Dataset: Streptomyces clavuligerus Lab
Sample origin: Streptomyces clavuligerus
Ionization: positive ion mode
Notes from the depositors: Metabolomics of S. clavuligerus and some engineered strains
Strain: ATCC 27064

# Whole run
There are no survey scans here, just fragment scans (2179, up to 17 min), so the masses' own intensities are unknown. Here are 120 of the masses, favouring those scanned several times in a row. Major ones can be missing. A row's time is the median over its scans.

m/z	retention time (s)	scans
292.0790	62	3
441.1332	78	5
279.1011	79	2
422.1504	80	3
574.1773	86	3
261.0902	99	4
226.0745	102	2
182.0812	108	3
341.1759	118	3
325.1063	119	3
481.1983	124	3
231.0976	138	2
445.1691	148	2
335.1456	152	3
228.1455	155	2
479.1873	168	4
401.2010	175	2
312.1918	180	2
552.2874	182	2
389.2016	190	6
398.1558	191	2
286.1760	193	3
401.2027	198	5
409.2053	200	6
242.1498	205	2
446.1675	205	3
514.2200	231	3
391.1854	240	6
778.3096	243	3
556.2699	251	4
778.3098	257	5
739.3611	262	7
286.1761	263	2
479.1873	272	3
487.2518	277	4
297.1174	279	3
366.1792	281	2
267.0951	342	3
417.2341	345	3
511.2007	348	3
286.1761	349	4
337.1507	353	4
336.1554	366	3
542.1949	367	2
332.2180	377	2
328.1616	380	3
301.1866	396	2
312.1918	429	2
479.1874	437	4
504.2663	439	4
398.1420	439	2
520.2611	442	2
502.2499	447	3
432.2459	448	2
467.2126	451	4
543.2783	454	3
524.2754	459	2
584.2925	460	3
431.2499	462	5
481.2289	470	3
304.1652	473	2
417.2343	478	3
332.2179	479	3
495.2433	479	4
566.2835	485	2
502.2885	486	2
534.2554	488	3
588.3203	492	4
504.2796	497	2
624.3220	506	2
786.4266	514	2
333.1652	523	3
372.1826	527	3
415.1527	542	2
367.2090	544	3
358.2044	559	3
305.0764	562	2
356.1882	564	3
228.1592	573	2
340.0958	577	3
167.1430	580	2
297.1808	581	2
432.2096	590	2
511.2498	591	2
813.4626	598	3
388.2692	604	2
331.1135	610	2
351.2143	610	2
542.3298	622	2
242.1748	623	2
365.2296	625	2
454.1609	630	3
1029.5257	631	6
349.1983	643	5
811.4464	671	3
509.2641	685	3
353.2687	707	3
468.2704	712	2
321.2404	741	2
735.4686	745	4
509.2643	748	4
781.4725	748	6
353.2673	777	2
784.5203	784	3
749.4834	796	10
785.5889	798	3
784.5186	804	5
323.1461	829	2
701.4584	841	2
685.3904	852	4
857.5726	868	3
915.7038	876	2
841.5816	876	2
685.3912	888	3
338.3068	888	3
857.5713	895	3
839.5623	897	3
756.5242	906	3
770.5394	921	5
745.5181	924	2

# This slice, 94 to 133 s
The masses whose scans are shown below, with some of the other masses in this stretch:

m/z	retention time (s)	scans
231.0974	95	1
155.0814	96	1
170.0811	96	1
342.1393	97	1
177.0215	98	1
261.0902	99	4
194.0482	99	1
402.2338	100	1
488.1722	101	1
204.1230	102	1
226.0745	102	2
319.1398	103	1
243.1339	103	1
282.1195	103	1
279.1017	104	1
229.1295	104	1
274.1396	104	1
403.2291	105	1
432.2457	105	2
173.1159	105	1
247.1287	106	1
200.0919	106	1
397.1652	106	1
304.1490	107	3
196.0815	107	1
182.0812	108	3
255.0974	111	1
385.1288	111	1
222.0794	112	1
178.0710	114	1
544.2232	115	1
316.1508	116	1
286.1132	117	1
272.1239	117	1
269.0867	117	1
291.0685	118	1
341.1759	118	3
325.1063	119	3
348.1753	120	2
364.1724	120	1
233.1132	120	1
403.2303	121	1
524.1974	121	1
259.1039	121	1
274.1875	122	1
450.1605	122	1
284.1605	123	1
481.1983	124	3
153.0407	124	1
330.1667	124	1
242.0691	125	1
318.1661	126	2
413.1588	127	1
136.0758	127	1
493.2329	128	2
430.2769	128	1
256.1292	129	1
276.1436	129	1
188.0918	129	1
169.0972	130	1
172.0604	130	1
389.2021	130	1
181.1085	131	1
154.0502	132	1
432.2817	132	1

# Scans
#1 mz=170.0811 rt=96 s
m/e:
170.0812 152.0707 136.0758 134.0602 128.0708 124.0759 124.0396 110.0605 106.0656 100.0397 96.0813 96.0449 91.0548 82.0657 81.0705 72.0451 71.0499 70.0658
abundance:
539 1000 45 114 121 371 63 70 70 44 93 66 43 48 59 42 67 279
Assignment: Composition C8H12NO3+; not identified further. This scan alone may not settle the call.
Fragment ions:
- 170.0812 precursor
- 152.0707 C8H10NO2+ (H2O lost)
- 134.0602 C8H8NO+ (2 H2O lost)
- 128.0708 C6H10NO2+ (C2H2O lost)
- 124.0759 C7H10NO+ (CH2O2 lost)
- 124.0396 C6H6NO2+ (C2H6O lost)
- 110.0605 C6H8NO+ (C2H4O2 lost)
- 106.0656 C7H8N+ (CH2O2 + H2O lost)
- 100.0397 C4H6NO2+ (C4H6O lost)
- 96.0813 C6H10N+ (C2H2O3 lost)
- 96.0449 C5H6NO+ (C3H6O2 lost)
- 91.0548 C7H7+ (CH5NO3 lost)
- 82.0657 C5H8N+ (C3H4O3 lost)
- 81.0705 C6H9+ (C2H3NO3 lost)
- 72.0451 C3H6NO+ (C5H6O2 lost)
- 71.0499 C4H7O+ (C4H5NO2 lost)
- 70.0658 C4H8N+

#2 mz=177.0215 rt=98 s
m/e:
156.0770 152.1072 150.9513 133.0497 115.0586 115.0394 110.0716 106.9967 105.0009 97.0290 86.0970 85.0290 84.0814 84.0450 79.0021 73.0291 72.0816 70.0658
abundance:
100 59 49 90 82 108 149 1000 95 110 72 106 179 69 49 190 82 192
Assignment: Low-mass fragments fit 115.0394 C5H7O3+, 97.0290 C5H5O2+, 85.0290 C4H5O2+, 73.0291 C3H5O2+.

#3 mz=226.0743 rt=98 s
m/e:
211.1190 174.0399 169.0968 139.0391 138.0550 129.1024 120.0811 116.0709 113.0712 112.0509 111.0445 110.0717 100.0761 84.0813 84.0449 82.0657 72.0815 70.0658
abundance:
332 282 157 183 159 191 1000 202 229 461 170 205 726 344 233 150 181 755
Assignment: Low-mass fragments fit 120.0811 C8H10N+, 116.0709 C5H10NO2+, 113.0712 C5H9N2O+, 112.0509 C4H6N3O+, 110.0717 C5H8N3+, 100.0761 C5H10NO+, 84.0813 C5H10N+, 84.0449 C4H6NO+, 82.0657 C5H8N+. Possible markers: 120.0811 (phenylalanine immonium), 110.0717 (histidine immonium), 84.0813 (lysine or pipecolate immonium).

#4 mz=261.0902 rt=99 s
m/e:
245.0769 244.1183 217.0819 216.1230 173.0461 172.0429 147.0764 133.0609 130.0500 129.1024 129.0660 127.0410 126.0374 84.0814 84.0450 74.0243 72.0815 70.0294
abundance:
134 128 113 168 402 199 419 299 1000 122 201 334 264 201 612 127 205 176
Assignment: Tentative composition C10H17N2O4S+. The call may need more than this one scan.
Fragment ions:
- 172.0429 C7H10NO2S+ (C3H7NO2 lost)
- 147.0764 C5H11N2O3+
- 133.0609 C4H9N2O3+
- 130.0500 C5H8NO3+
- 129.1024 C6H13N2O+
- 129.0660 C5H9N2O2+
- 127.0410 C9H5N+•
- 126.0374 C6H8NS+
- 84.0814 C5H10N+
- 84.0450 C4H6NO+
- 74.0243 C2H4NO2+
- 72.0815 C4H10N+
- 70.0294 C3H4NO+
Ranked candidates for C10H16N2O4S [M+H]+:
- PyroGlu-Met, CSCCC(NC(=O)C1CCC(=O)N1)C(=O)O 0.24
- none of these 0.76

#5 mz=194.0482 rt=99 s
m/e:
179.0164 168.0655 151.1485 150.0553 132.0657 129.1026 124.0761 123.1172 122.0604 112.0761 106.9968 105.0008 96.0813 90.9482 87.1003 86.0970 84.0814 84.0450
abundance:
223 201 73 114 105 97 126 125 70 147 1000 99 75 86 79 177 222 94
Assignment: Low-mass fragments fit 132.0657 C5H10NO3+, 112.0761 C6H10NO+, 96.0813 C6H10N+, 86.0970 C5H12N+, 84.0814 C5H10N+, 84.0450 C4H6NO+. Possible markers: 86.0970 (leucine or isoleucine immonium), 84.0814 (lysine or pipecolate immonium).

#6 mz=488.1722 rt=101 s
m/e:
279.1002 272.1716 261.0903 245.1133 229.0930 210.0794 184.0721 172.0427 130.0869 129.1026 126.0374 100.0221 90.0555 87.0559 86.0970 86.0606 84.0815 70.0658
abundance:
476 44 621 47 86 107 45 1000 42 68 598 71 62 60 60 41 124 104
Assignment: Low-mass fragments fit 129.1026 C6H13N2O+, 90.0555 C3H8NO2+, 87.0559 C3H7N2O+, 86.0970 C5H12N+, 70.0658 C4H8N+.

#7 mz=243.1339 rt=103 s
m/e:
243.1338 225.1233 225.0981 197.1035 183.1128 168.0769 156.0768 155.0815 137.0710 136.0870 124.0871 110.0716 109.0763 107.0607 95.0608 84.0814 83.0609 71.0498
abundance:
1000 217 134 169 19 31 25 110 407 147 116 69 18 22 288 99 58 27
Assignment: Tentative composition C11H19N2O4+.
Fragment ions:
- 243.1338 precursor
- 225.1233 C11H17N2O3+ (H2O lost)
- 183.1128 C9H15N2O2+ (C2H4O2 lost)
- 155.0815 C7H11N2O2+ (C4H8O2 lost)
- 137.0710 C7H9N2O+
- 109.0763 C6H9N2+
- 107.0607 C6H7N2+
- 95.0608 C5H7N2+
- 84.0814 C5H10N+
- 83.0609 C4H7N2+
- 71.0498 C4H7O+

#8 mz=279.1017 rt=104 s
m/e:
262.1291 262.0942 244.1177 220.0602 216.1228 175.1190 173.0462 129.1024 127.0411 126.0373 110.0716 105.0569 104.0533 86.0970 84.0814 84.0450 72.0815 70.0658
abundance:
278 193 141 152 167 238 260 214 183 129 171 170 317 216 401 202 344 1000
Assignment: Low-mass fragments fit 129.1024 C6H13N2O+, 110.0716 C5H8N3+, 86.0970 C5H12N+, 84.0814 C5H10N+, 84.0450 C4H6NO+. Possible markers: 110.0716 (histidine immonium), 86.0970 (leucine or isoleucine immonium), 84.0814 (lysine or pipecolate immonium).

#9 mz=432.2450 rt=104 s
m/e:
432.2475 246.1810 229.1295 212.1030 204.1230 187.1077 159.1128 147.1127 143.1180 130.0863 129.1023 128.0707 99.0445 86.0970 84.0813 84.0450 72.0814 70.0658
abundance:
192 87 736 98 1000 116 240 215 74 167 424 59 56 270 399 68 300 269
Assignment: Candidate ion formulas, none certain: C18H34N5O7+ 0.22. Low-mass fragments fit 159.1128 C7H15N2O2+, 147.1127 C6H15N2O2+, 143.1180 C7H15N2O+, 130.0863 C6H12NO2+, 129.1023 C6H13N2O+, 128.0707 C6H10NO2+, 99.0445 C5H7O2+, 86.0970 C5H12N+, 84.0813 C5H10N+, 84.0450 C4H6NO+, 72.0814 C4H10N+, 70.0658 C4H8N+. Possible markers: 86.0970 (leucine or isoleucine immonium), 84.0813 (lysine or pipecolate immonium), 70.0658 (proline immonium).

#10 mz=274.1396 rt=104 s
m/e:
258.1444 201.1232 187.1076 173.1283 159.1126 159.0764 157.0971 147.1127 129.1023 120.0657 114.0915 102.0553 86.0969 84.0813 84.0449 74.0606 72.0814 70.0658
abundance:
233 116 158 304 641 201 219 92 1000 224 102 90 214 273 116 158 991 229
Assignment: Ion C11H20N3O5+, likely [M+H]+ of C11H19N3O5; structure open. This scan alone may not settle the call.
Fragment ions:
- 201.1232 C9H17N2O3+ (C2H3NO2 lost)
- 187.1076 C8H15N2O3+ (C3H5NO2 lost)
- 173.1283 C8H17N2O2+
- 159.1126 C7H15N2O2+
- 159.0764 C6H11N2O3+
- 157.0971 C7H13N2O2+
- 147.1127 C6H15N2O2+
- 129.1023 C6H13N2O+
- 120.0657 C4H10NO3+
- 114.0915 C6H12NO+
- 102.0553 C4H8NO2+
- 86.0969 C5H12N+
- 84.0813 C5H10N+
- 84.0449 C4H6NO+
- 74.0606 C3H8NO+
- 72.0814 C4H10N+
- 70.0658 C4H8N+
Ranked candidates for C11H19N3O5 [M+H]+:
- Thr-Pro-Gly, CC(O)C(N)C(=O)N1CCCC1C(=O)NCC(=O)O 0.34
- Thr-Gly-Pro, CC(O)C(N)C(=O)NCC(=O)N1CCCC1C(=O)O 0.10
- Pro-Gly-Thr, CC(O)C(NC(=O)CNC(=O)C1CCCN1)C(=O)O 0.04
- none of these 0.52

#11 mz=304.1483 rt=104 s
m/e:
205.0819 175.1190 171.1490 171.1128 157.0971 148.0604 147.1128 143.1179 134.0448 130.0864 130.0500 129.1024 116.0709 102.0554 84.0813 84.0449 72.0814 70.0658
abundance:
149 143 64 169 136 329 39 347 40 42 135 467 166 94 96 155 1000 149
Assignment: Candidate ion formulas, none certain: C16H22N3OS+ 0.08. Low-mass fragments fit 157.0971 C7H13N2O2+, 143.1179 C7H15N2O+, 129.1024 C6H13N2O+, 116.0709 C5H10NO2+, 102.0554 C4H8NO2+, 84.0813 C5H10N+, 84.0449 C4H6NO+, 72.0814 C4H10N+, 70.0658 C4H8N+. Possible markers: 84.0449 (glutamate or glutamine fragment).

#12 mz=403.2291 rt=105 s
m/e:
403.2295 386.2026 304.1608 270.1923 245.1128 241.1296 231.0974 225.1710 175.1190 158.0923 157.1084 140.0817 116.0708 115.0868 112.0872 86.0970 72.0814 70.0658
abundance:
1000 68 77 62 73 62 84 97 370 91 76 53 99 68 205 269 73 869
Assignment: Tentatively aspartylleucylarginine, CC(C)CC(NC(=O)C(N)CC(=O)O)C(=O)NC(CCCN=C(N)N)C(=O)O or a related isomer (C16H30N6O6, [M+H]+). Class: Polypeptides.
Fragment ions:
- 403.2295 precursor
- 270.1923 C12H24N5O2+
- 245.1128 C10H17N2O5+
- 241.1296 C10H17N4O3+
- 231.0974 C9H15N2O5+
- 225.1710 C11H21N4O+
- 175.1190 C6H15N4O2+
- 158.0923 C6H12N3O2+
- 157.1084 C6H13N4O+
- 140.0817 C6H10N3O+
- 116.0708 C5H10NO2+
- 115.0868 C5H11N2O+
- 112.0872 C5H10N3+
- 86.0970 C5H12N+
- 72.0814 C4H10N+
- 70.0658 C4H8N+
Ranked candidates for C16H30N6O6 [M+H]+:
- aspartylleucylarginine, CC(C)CC(NC(=O)C(N)CC(=O)O)C(=O)NC(CCCN=C(N)N)C(=O)O 0.29
- Asp-Ile-Arg, CCC(C)C(NC(=O)C(N)CC(=O)O)C(=O)NC(CCCN=C(N)N)C(=O)O 0.10
- none of these 0.61

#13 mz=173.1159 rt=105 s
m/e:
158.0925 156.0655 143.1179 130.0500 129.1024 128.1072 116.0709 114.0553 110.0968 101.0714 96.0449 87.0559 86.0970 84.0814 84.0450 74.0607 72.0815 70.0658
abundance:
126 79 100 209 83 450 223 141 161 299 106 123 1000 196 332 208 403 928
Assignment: Low-mass fragments fit 158.0925 C6H12N3O2+, 143.1179 C7H15N2O+, 129.1024 C6H13N2O+, 128.1072 C7H14NO+, 116.0709 C5H10NO2+, 114.0553 C5H8NO2+, 110.0968 C7H12N+, 101.0714 C4H9N2O+.

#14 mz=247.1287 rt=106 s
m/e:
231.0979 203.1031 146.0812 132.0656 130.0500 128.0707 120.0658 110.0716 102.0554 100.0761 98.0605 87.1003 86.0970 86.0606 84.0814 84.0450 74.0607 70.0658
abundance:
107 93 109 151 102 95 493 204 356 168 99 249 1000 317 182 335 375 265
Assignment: Ion C10H19N2O5+, likely [M+H]+ of C10H18N2O5; structure open. Class: Carboxylic acids and derivatives.
Fragment ions:
- 231.0979 C9H15N2O5+ (CH4 lost)
- 203.1031 C8H15N2O4+ (C2H4O lost)
- 146.0812 C6H12NO3+
- 132.0656 C5H10NO3+
- 130.0500 C5H8NO3+
- 128.0707 C6H10NO2+
- 120.0658 C4H10NO3+
- 102.0554 C4H8NO2+
- 100.0761 C5H10NO+
- 98.0605 C5H8NO+
- 86.0970 C5H12N+
- 86.0606 C4H8NO+
- 84.0814 C5H10N+
- 84.0450 C4H6NO+
- 74.0607 C3H8NO+
- 70.0658 C4H8N+

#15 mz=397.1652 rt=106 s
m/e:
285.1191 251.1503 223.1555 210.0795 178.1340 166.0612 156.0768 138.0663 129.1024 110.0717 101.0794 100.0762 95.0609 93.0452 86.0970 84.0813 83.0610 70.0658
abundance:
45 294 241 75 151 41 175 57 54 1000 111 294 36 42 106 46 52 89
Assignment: Low-mass fragments fit 156.0768 C6H10N3O2+, 138.0663 C6H8N3O+, 129.1024 C6H13N2O+, 110.0717 C5H8N3+, 100.0762 C5H10NO+, 86.0970 C5H12N+, 83.0610 C4H7N2+. Possible markers: 110.0717 (histidine immonium).

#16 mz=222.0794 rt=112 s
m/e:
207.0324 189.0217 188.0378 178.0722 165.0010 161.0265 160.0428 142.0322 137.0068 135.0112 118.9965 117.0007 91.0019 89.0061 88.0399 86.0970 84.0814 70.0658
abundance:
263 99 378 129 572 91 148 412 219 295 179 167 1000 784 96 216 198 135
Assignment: Low-mass fragments fit 88.0399 C3H6NO2+, 86.0970 C5H12N+, 84.0814 C5H10N+. Possible markers: 86.0970 (leucine or isoleucine immonium), 84.0814 (lysine or pipecolate immonium).

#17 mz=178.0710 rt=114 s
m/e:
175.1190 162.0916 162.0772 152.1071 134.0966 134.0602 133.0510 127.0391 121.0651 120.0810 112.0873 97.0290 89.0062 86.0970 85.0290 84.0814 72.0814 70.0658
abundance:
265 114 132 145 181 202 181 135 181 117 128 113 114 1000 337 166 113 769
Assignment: Ion C6H12NO5+, likely [M+H]+ of C6H11NO5; structure open.
Fragment ions:
- 97.0290 C5H5O2+
- 85.0290 C4H5O2+ (C2H7NO3 lost)
- 72.0814 C4H10N+
- 70.0658 C4H8N+

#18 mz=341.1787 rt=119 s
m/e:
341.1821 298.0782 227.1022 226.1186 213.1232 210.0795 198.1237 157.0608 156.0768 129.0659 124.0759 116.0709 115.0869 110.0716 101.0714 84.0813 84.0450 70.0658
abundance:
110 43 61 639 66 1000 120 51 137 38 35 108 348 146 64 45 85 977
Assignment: Low-mass fragments fit 157.0608 C6H9N2O3+, 156.0768 C6H10N3O2+, 116.0709 C5H10NO2+, 115.0869 C5H11N2O+, 110.0716 C5H8N3+, 101.0714 C4H9N2O+, 84.0450 C4H6NO+.

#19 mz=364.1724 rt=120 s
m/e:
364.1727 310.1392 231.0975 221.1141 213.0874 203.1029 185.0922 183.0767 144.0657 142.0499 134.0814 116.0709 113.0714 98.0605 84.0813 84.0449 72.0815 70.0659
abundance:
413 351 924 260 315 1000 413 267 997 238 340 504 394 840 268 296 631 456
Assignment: Low-mass fragments fit 144.0657 C6H10NO3+, 142.0499 C6H8NO3+, 134.0814 C5H12NO3+, 116.0709 C5H10NO2+, 113.0714 C5H9N2O+, 98.0605 C5H8NO+, 84.0813 C5H10N+, 84.0449 C4H6NO+, 72.0815 C4H10N+. Possible markers: 84.0813 (lysine or pipecolate immonium), 84.0449 (glutamate or glutamine fragment).

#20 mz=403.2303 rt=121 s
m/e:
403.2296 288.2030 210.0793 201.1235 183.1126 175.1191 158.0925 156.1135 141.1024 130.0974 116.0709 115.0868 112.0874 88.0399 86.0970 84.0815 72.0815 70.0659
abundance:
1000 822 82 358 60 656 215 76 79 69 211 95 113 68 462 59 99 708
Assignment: Tentatively aspartylleucylarginine, CC(C)CC(NC(=O)C(N)CC(=O)O)C(=O)NC(CCCN=C(N)N)C(=O)O or a related isomer (C16H30N6O6, [M+H]+). Class: Polypeptides.
Fragment ions:
- 403.2296 precursor
- 288.2030 C12H26N5O3+
- 201.1235 C9H17N2O3+
- 183.1126 C9H15N2O2+
- 175.1191 C6H15N4O2+
- 158.0925 C6H12N3O2+
- 156.1135 C7H14N3O+
- 141.1024 C7H13N2O+
- 130.0974 C5H12N3O+
- 116.0709 C5H10NO2+
- 115.0868 C5H11N2O+
- 112.0874 C5H10N3+
- 88.0399 C3H6NO2+
- 86.0970 C5H12N+
- 84.0815 C5H10N+
- 72.0815 C4H10N+
- 70.0659 C4H8N+
Ranked candidates for C16H30N6O6 [M+H]+:
- aspartylleucylarginine, CC(C)CC(NC(=O)C(N)CC(=O)O)C(=O)NC(CCCN=C(N)N)C(=O)O 0.29
- Asp-Ile-Arg, CCC(C)C(NC(=O)C(N)CC(=O)O)C(=O)NC(CCCN=C(N)N)C(=O)O 0.10
- none of these 0.61

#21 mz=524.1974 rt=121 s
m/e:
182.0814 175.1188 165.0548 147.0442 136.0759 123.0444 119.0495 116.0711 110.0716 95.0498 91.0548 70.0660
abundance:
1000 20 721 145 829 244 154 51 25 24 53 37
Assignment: Low-mass fragments fit 136.0759 C8H10NO+, 123.0444 C7H7O2+, 116.0711 C5H10NO2+, 91.0548 C7H7+. Possible markers: 136.0759 (tyrosine immonium).

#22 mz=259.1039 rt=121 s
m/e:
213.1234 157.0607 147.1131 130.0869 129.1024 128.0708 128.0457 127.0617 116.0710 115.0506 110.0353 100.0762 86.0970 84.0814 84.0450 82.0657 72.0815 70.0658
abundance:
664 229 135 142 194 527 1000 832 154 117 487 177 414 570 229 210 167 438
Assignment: Tentatively Acadesine, NC(=O)c1ncn(C2OC(CO)C(O)C2O)c1N (C9H14N4O5, [M+H]+).
Fragment ions:
- 157.0607 C6H9N2O3+
- 147.1131 C6H15N2O2+
- 130.0869 C6H12NO2+
- 129.1024 C6H13N2O+
- 128.0708 C6H10NO2+
- 128.0457 C4H6N3O2+
- 127.0617 C4H7N4O+
- 116.0710 C5H10NO2+
- 115.0506 C4H7N2O2+
- 110.0353 C4H4N3O+
- 100.0762 C5H10NO+
- 86.0970 C5H12N+
- 84.0814 C5H10N+
- 84.0450 C4H6NO+
- 82.0657 C5H8N+
- 72.0815 C4H10N+
- 70.0658 C4H8N+
Ranked candidates for C9H14N4O5 [M+H]+:
- Acadesine, NC(=O)c1ncn(C2OC(CO)C(O)C2O)c1N 0.58
- none of these 0.42

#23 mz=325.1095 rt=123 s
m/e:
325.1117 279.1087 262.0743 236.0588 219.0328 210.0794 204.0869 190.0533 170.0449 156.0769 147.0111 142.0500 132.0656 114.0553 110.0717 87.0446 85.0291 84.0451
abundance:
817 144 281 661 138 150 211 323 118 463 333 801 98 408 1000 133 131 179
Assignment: Low-mass fragments fit 156.0769 C6H10N3O2+, 114.0553 C5H8NO2+, 110.0717 C5H8N3+, 87.0446 C4H7O2+, 85.0291 C4H5O2+, 84.0451 C4H6NO+. Possible markers: 110.0717 (histidine immonium), 84.0451 (glutamate or glutamine fragment).

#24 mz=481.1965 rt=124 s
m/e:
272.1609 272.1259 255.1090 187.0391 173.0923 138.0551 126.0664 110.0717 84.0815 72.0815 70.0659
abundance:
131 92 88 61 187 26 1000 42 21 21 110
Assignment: Low-mass fragments fit 173.0923 C7H13N2O3+, 126.0664 C5H8N3O+.

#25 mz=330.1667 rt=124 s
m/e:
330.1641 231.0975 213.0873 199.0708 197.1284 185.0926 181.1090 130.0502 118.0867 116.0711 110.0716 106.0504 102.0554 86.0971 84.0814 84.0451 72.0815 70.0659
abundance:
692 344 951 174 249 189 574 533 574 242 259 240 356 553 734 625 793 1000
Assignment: Low-mass fragments fit 130.0502 C5H8NO3+, 118.0867 C5H12NO2+, 116.0711 C5H10NO2+, 110.0716 C5H8N3+, 106.0504 C3H8NO3+, 102.0554 C4H8NO2+, 86.0971 C5H12N+, 84.0814 C5H10N+, 84.0451 C4H6NO+. Possible markers: 110.0716 (histidine immonium), 86.0971 (leucine or isoleucine immonium), 84.0814 (lysine or pipecolate immonium).

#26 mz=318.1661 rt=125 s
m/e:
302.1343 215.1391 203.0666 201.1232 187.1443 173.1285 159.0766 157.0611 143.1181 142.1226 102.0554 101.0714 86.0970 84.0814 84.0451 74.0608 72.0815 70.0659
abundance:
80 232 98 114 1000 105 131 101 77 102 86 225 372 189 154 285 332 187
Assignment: Ion C13H24N3O6+, likely [M+H]+ of C13H23N3O6; structure open.
Fragment ions:
- 302.1343 C12H20N3O6+ (CH4 lost)
- 215.1391 C10H19N2O3+
- 203.0666 C7H11N2O5+
- 201.1232 C9H17N2O3+
- 187.1443 C9H19N2O2+
- 173.1285 C8H17N2O2+
- 159.0766 C6H11N2O3+
- 157.0611 C6H9N2O3+
- 143.1181 C7H15N2O+
- 142.1226 C8H16NO+
- 102.0554 C4H8NO2+
- 101.0714 C4H9N2O+
- 86.0970 C5H12N+
- 84.0814 C5H10N+
- 84.0451 C4H6NO+
- 74.0608 C3H8NO+
- 72.0815 C4H10N+
- 70.0659 C4H8N+

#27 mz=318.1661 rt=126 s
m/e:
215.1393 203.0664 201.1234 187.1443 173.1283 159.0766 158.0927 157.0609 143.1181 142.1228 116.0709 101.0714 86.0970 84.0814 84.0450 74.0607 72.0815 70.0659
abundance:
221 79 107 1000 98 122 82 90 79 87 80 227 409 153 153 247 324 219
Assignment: Ion C13H24N3O6+, likely [M+H]+ of C13H23N3O6; structure open.
Fragment ions:
- 215.1393 C10H19N2O3+
- 203.0664 C7H11N2O5+
- 201.1234 C9H17N2O3+
- 187.1443 C9H19N2O2+
- 173.1283 C8H17N2O2+
- 159.0766 C6H11N2O3+
- 158.0927 C6H12N3O2+
- 157.0609 C6H9N2O3+
- 143.1181 C7H15N2O+
- 142.1228 C8H16NO+
- 116.0709 C5H10NO2+
- 101.0714 C4H9N2O+
- 86.0970 C5H12N+
- 84.0814 C5H10N+
- 84.0450 C4H6NO+
- 74.0607 C3H8NO+
- 72.0815 C4H10N+
- 70.0659 C4H8N+

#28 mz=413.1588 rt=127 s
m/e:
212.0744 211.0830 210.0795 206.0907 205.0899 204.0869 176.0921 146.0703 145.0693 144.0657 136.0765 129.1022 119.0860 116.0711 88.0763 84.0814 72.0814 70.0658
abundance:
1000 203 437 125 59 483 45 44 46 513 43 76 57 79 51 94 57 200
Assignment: Precursor loses C8H13NO5 to 210.0795. Low-mass fragments fit 144.0657 C6H10NO3+, 129.1022 C6H13N2O+, 119.0860 C9H11+, 116.0711 C5H10NO2+, 88.0763 C4H10NO+, 84.0814 C5H10N+, 72.0814 C4H10N+.

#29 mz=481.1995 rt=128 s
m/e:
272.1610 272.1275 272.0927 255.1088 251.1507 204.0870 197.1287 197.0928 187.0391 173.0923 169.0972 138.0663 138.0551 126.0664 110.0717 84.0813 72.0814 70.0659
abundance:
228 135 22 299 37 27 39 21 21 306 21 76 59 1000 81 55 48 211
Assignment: Low-mass fragments fit 173.0923 C7H13N2O3+, 138.0663 C6H8N3O+, 138.0551 C7H8NO2+, 126.0664 C5H8N3O+, 110.0717 C5H8N3+, 84.0813 C5H10N+.

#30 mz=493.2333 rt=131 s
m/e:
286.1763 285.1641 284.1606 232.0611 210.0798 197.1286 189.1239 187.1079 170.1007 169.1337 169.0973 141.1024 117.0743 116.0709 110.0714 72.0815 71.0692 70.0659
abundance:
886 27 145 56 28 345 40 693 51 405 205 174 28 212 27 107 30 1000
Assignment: Low-mass fragments fit 169.1337 C9H17N2O+, 169.0973 C8H13N2O2+, 141.1024 C7H13N2O+, 116.0709 C5H10NO2+.

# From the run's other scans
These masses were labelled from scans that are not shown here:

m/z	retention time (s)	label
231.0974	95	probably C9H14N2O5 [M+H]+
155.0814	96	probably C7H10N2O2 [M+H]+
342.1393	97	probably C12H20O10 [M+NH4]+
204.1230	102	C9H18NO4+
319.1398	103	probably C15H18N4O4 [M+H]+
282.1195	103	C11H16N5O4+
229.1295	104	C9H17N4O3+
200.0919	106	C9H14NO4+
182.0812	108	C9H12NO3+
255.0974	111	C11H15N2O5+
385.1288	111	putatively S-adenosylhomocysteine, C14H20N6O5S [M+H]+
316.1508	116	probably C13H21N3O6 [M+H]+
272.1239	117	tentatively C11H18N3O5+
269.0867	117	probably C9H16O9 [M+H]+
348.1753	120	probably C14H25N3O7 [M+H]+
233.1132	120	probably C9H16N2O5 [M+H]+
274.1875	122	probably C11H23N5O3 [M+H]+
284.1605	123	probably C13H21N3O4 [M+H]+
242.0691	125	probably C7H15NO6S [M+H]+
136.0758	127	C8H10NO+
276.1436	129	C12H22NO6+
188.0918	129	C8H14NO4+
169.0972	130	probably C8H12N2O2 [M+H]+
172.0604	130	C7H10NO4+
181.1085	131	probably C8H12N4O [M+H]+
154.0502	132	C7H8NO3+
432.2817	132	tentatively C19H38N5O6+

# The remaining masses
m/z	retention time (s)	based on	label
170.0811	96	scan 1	probably C8H12NO3+
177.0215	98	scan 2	no label
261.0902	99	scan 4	tentatively C10H17N2O4S+
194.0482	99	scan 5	no label
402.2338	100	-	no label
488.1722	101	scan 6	no label
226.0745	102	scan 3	no label
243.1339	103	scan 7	tentatively C11H19N2O4+
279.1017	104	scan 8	no label
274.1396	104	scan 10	probably C11H19N3O5 [M+H]+
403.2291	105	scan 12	tentatively aspartylleucylarginine or an isomer, C16H30N6O6 [M+H]+
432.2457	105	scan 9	no label
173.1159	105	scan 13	no label
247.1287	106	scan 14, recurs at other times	probably C10H18N2O5 [M+H]+ (perhaps background, or a peak's tail)
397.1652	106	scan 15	no label
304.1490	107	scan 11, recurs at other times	no label (perhaps background, or a peak's tail)
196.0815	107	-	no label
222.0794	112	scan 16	no label
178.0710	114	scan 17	probably C6H11NO5 [M+H]+
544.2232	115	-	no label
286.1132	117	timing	probably [M+NH4]+ of the molecule that gives 269.0867 (C9H16O9)
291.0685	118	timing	probably [M+Na]+ of the molecule that gives 269.0867 (C9H16O9)
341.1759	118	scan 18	no label
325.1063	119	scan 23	no label
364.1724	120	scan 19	no label
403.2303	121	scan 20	tentatively aspartylleucylarginine or an isomer, C16H30N6O6 [M+H]+
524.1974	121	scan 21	no label
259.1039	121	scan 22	tentatively Acadesine, C9H14N4O5 [M+H]+
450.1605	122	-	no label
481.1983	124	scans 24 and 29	no label
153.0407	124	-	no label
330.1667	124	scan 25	no label
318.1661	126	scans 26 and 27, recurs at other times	probably C13H23N3O6 [M+H]+ (perhaps background, or a peak's tail)
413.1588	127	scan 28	no label
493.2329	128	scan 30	no label
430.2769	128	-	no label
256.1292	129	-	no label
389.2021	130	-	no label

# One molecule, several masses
- At 117 s, 3 masses probably come from one molecule, C9H16O9: 269.0867 [M+H]+, 291.0685 [M+Na]+ and 286.1132 [M+NH4]+.